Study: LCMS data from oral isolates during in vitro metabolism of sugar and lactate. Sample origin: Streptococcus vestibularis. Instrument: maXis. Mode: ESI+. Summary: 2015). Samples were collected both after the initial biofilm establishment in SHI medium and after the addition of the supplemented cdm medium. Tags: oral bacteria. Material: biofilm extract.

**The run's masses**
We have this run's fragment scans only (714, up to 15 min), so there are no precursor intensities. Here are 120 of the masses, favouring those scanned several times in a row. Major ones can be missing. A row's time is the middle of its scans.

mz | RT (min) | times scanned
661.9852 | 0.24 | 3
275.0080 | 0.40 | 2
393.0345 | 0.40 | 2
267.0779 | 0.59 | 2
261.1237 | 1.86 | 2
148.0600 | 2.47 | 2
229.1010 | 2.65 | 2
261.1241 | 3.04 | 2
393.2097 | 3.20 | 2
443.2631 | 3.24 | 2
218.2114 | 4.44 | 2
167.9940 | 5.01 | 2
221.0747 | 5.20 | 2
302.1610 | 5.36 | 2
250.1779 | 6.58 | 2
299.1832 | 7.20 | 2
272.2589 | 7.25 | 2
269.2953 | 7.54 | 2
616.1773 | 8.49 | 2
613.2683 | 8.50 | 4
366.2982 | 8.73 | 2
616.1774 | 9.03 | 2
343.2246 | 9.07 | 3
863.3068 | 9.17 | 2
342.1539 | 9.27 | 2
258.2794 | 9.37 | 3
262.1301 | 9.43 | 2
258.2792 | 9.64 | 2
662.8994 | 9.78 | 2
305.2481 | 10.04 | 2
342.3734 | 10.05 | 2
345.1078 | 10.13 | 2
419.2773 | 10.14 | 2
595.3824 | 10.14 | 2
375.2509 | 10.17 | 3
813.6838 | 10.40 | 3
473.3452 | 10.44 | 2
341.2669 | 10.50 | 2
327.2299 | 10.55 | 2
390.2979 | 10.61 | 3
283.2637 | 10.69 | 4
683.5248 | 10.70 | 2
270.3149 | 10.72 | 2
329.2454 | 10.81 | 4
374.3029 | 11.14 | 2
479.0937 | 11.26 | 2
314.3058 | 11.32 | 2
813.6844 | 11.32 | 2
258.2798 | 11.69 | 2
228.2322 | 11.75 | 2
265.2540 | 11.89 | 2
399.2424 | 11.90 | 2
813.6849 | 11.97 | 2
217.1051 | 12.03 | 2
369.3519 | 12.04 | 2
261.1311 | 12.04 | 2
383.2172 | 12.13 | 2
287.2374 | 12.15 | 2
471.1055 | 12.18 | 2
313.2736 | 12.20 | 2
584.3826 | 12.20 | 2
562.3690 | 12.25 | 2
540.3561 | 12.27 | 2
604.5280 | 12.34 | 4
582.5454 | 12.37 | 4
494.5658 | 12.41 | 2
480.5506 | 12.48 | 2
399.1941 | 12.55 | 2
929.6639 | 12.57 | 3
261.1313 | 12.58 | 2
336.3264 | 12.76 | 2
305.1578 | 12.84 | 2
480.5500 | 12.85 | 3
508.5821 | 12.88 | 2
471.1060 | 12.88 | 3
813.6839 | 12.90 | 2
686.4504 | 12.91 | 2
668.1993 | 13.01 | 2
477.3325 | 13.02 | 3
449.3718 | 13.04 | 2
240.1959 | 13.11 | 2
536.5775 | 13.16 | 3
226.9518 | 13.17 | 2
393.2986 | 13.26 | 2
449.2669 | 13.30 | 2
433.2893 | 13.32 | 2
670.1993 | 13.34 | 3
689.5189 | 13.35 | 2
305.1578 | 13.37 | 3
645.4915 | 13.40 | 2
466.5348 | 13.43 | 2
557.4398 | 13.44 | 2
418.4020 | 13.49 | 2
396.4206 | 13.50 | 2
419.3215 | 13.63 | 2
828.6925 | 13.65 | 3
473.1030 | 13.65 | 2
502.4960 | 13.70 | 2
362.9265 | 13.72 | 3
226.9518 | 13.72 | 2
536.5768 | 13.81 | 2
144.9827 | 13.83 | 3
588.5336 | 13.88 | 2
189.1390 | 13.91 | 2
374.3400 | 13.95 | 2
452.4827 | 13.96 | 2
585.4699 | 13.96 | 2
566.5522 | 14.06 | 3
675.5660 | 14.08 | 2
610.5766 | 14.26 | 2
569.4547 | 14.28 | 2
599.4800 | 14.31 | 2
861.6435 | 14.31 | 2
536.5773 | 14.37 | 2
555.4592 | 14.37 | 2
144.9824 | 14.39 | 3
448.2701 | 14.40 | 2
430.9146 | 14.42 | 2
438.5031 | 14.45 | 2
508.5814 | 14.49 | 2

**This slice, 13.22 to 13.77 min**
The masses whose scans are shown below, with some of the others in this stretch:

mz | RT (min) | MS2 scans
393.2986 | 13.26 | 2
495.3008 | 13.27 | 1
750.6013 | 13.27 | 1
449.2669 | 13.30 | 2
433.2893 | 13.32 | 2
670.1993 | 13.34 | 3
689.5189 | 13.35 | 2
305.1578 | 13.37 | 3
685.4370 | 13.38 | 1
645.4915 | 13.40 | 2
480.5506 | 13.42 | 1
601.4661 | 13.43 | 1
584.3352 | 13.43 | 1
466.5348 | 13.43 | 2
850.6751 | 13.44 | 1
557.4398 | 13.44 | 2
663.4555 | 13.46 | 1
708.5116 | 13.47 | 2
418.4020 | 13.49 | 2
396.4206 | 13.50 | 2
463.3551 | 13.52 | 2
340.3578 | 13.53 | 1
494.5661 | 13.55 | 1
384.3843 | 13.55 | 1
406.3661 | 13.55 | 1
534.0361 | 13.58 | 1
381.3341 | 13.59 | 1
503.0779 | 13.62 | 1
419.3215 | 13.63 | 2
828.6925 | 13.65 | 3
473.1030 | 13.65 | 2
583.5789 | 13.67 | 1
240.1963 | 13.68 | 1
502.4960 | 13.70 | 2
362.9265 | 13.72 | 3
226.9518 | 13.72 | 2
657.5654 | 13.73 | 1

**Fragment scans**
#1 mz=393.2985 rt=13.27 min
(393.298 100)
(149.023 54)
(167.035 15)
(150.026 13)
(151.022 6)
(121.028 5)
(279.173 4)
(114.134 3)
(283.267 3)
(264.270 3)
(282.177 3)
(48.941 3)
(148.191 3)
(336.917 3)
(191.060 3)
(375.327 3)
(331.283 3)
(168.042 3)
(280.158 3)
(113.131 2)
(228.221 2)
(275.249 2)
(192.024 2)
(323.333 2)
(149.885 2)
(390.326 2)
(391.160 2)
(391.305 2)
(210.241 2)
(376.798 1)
Tentative composition C22H42NaO4+. A better scan would help confirm this.

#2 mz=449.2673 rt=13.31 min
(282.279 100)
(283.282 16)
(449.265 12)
C25H41N2OS2+; most likely C25H40N2OS2 as [M+H]+. No structure assigned. Confidence 0.71.
Fragment ions:
282.279 = C18H36NO+
449.265 = C25H41N2OS2+ (precursor)
Candidates for C25H40N2OS2 [M+H]+, with the chance of each:
CCCCCCCCCCCCCCCC(=O)NCCSc1nc2ccccc2s1 (in silico), p=0.21
none of these, p=0.79

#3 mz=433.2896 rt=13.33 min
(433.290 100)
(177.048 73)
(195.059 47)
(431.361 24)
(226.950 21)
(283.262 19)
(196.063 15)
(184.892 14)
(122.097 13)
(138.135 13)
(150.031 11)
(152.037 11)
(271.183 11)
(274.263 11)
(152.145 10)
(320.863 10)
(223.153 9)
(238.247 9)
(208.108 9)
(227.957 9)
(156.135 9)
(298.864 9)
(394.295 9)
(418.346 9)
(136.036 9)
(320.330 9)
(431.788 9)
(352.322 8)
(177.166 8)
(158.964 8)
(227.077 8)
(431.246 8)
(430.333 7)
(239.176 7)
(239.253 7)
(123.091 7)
Composition C25H41N2O2S+; not identified further. A better scan would help confirm this.

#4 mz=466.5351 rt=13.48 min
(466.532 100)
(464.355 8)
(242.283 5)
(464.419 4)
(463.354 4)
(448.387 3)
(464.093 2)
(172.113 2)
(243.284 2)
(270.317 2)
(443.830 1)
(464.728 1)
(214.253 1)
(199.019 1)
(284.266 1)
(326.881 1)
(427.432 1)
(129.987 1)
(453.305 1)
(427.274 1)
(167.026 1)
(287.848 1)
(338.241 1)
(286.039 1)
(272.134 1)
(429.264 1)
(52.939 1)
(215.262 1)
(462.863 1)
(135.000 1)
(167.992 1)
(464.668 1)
Tentative composition C32H68N+. A better scan would help confirm this.

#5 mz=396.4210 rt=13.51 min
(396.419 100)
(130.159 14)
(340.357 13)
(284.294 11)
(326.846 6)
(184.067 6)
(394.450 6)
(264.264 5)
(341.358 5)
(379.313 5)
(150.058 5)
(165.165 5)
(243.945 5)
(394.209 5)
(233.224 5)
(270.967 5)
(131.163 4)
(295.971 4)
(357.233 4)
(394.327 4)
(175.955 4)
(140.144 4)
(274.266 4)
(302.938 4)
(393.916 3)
Tentative composition C26H54NO+.

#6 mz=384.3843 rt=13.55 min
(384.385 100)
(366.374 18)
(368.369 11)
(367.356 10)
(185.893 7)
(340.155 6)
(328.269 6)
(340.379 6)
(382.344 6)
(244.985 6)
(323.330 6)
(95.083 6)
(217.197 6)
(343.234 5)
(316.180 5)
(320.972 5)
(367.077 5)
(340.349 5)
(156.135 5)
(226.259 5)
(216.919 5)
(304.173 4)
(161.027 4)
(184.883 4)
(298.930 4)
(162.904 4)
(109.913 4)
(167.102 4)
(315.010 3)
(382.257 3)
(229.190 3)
Composition C24H50NO2+; not identified further.

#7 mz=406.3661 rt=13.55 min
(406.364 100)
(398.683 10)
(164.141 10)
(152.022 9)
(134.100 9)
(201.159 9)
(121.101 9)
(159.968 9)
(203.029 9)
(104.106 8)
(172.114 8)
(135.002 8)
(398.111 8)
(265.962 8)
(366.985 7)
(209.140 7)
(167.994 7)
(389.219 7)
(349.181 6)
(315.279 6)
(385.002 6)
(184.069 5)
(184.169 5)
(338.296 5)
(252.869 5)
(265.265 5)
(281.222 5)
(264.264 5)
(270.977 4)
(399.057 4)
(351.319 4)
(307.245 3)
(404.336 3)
Composition C24H49NNaO2+; not identified further. Another ion of the same compound would help confirm this.

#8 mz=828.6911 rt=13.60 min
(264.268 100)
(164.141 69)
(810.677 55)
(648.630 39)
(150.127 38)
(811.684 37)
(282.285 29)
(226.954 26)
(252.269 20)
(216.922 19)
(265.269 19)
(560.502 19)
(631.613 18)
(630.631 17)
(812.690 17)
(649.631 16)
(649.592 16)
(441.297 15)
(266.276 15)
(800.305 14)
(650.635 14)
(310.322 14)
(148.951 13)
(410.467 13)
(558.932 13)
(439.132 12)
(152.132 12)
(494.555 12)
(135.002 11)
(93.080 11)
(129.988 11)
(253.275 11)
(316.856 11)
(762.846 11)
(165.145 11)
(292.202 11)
Tentative composition C48H94NO9+. Confidence 0.58.
Fragment ions:
150.127 = C10H16N+
164.141 = C11H18N+
252.269 = C17H34N+
264.268 = C18H34N+
410.467 = C28H60N+
441.297 = C28H41O4+
631.613 = C46H79+
648.630 = C42H82NO3+
649.592 = C45H77O2+
810.677 = C48H92NO8+ (H2O lost)
Candidates for C48H93NO9 [M+H]+, with the chance of each:
CCCCCCCCCCCCCC=CC(O)C(COC1OC(CO)C(O)C(O)C1O)NC(=O)OCCCCCCCCCCCCCCCCCCCCCCC, p=0.08
none of these, p=0.92

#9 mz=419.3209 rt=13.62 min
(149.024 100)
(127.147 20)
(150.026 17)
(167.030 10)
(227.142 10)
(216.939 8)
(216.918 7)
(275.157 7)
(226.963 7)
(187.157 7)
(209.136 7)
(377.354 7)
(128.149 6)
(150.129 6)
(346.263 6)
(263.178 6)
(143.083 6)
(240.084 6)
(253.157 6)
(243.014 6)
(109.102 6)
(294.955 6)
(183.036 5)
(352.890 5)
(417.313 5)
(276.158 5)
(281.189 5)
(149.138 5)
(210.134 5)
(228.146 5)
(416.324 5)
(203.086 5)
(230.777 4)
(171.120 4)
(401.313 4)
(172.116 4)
Tentative composition C26H43O4+. Confidence 0.63.
Fragment ions:
109.102 = C8H13+
127.147 = C9H19+
149.024 = C8H5O3+
227.142 = C16H19O+

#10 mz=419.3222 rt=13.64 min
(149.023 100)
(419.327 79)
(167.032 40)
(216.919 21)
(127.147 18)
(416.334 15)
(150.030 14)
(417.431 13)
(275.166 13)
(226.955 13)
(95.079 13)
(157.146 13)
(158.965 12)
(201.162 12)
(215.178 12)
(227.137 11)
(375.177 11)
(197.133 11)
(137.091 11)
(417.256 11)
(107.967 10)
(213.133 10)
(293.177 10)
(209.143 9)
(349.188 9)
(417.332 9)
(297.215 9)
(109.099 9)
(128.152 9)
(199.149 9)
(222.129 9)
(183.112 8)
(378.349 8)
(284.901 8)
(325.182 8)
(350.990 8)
By mass alone: 127.147 C9H19+.

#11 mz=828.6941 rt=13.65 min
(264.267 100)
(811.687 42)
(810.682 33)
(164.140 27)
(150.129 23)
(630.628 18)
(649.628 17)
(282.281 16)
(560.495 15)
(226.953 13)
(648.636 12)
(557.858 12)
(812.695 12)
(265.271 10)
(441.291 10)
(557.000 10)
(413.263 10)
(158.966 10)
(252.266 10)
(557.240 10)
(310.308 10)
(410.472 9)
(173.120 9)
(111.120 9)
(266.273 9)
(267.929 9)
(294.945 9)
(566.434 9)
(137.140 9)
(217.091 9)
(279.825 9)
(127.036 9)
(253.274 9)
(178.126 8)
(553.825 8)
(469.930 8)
Probably HexCer 42:1;O3, C48H93NO9, as [M+H]+. Confidence 0.75.
Fragment ions:
150.129 = C10H16N+
252.266 = C17H34N+
264.267 = C18H34N+
282.281 = C18H36NO+
310.308 = C20H40NO+
410.472 = C28H60N+
648.636 = C46H82N+
649.628 = C46H81O+
810.682 = C48H92NO8+ (H2O lost)

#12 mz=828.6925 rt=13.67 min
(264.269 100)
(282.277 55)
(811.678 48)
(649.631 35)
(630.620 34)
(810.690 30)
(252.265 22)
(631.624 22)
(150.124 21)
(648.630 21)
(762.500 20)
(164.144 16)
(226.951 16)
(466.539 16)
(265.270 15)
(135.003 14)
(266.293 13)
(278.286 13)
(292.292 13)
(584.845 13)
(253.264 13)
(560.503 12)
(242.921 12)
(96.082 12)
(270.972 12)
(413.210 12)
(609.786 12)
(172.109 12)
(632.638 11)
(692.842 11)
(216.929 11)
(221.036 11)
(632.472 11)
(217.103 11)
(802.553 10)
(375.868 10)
Tentative composition C48H94NO9+. Confidence 0.58.
Fragment ions:
96.082 = C6H10N+
164.144 = C11H18N+
252.265 = C17H34N+
264.269 = C18H34N+
278.286 = C19H36N+
282.277 = C18H36NO+
630.620 = C42H80NO2+
632.472 = C34H66NO9+
632.638 = C42H82NO2+
648.630 = C42H82NO3+
649.631 = C46H81O+

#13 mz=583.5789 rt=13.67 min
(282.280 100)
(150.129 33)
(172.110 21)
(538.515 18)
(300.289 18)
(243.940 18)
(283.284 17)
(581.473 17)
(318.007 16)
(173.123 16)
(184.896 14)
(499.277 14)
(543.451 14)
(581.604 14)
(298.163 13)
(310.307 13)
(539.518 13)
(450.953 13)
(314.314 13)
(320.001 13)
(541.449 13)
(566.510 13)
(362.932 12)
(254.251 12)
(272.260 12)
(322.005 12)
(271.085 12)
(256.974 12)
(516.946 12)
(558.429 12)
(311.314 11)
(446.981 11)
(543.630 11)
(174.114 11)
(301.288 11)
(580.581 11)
Tentative composition C36H75N2O3+. Another ion of the same compound would help confirm this.

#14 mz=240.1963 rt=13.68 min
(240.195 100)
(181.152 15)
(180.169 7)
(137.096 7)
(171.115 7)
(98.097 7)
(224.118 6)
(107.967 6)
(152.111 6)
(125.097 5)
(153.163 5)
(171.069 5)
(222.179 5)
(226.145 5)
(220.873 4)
Tentative composition C14H26NO2+. A better scan would help confirm this.

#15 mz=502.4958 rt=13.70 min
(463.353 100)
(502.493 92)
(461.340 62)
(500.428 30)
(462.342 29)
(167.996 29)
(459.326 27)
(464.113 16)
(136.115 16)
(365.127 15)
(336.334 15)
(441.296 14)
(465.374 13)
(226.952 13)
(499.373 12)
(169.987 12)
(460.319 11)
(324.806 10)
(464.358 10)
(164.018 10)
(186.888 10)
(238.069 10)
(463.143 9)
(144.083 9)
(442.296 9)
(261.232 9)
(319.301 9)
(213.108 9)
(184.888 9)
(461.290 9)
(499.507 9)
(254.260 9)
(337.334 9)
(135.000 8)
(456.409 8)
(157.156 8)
Tentative composition C32H65NNaO+. Another ion of the same compound would help confirm this. Some main peaks are unassigned, so the spectrum may be mixed.

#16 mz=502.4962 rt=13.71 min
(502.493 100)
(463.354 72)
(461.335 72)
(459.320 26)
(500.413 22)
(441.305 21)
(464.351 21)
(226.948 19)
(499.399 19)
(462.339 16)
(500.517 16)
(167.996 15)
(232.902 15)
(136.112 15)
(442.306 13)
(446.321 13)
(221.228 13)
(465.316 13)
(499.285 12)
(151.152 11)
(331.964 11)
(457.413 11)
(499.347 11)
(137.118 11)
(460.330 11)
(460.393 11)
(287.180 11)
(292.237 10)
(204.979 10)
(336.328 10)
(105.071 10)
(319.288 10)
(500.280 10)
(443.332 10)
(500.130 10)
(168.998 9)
Tentative composition C32H65NNaO+. Another ion of the same compound would help confirm this. Some main peaks are unassigned, so the spectrum may be mixed.

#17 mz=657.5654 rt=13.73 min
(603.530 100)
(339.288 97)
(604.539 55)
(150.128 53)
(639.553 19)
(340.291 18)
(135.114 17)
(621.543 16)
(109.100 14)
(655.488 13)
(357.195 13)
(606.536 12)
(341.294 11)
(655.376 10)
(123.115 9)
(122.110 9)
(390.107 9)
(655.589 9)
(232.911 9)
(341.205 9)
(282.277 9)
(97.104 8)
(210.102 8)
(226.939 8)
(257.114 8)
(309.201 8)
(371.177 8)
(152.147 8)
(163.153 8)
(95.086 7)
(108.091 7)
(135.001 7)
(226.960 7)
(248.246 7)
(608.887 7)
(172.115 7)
Tentative composition C39H77O7+. A better scan would help confirm this. Confidence 0.79.
Fragment ions:
95.086 = C7H11+
109.100 = C8H13+
123.115 = C9H15+
339.288 = C21H39O3+
603.530 = C39H71O4+ (3 H2O lost)
621.543 = C39H73O5+ (2 H2O lost)
639.553 = C39H75O6+ (H2O lost)

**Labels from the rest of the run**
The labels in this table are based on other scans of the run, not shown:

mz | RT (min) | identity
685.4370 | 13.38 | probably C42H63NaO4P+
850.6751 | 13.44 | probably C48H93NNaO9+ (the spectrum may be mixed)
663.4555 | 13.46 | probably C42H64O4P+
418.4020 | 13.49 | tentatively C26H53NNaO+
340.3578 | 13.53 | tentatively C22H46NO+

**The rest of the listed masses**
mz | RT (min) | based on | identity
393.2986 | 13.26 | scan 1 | tentatively C22H42NaO4+
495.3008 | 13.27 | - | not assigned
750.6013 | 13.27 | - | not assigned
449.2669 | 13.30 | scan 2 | probably C25H40N2OS2 [M+H]+
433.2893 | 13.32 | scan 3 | probably C25H41N2O2S+
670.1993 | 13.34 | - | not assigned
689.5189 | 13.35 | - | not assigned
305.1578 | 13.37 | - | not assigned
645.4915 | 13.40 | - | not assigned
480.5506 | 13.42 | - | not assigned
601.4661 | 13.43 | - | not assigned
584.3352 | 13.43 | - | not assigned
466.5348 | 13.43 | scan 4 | tentatively C32H68N+
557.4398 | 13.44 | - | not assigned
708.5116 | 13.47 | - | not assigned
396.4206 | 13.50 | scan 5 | tentatively C26H54NO+
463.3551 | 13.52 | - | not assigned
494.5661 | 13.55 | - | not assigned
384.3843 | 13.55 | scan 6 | probably C24H50NO2+
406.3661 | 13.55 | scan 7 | probably C24H49NNaO2+
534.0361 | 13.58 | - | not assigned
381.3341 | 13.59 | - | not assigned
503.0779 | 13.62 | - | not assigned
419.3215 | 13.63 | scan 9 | tentatively C26H43O4+
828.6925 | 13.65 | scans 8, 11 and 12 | likely HexCer 42:1;O3, C48H93NO9 [M+H]+
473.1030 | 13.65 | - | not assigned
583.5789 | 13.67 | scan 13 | tentatively C36H75N2O3+
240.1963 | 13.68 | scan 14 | tentatively C14H26NO2+
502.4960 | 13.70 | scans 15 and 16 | tentatively C32H65NNaO+ (the spectrum may be mixed)
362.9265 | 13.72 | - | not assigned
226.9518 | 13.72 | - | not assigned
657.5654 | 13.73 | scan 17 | tentatively C39H77O7+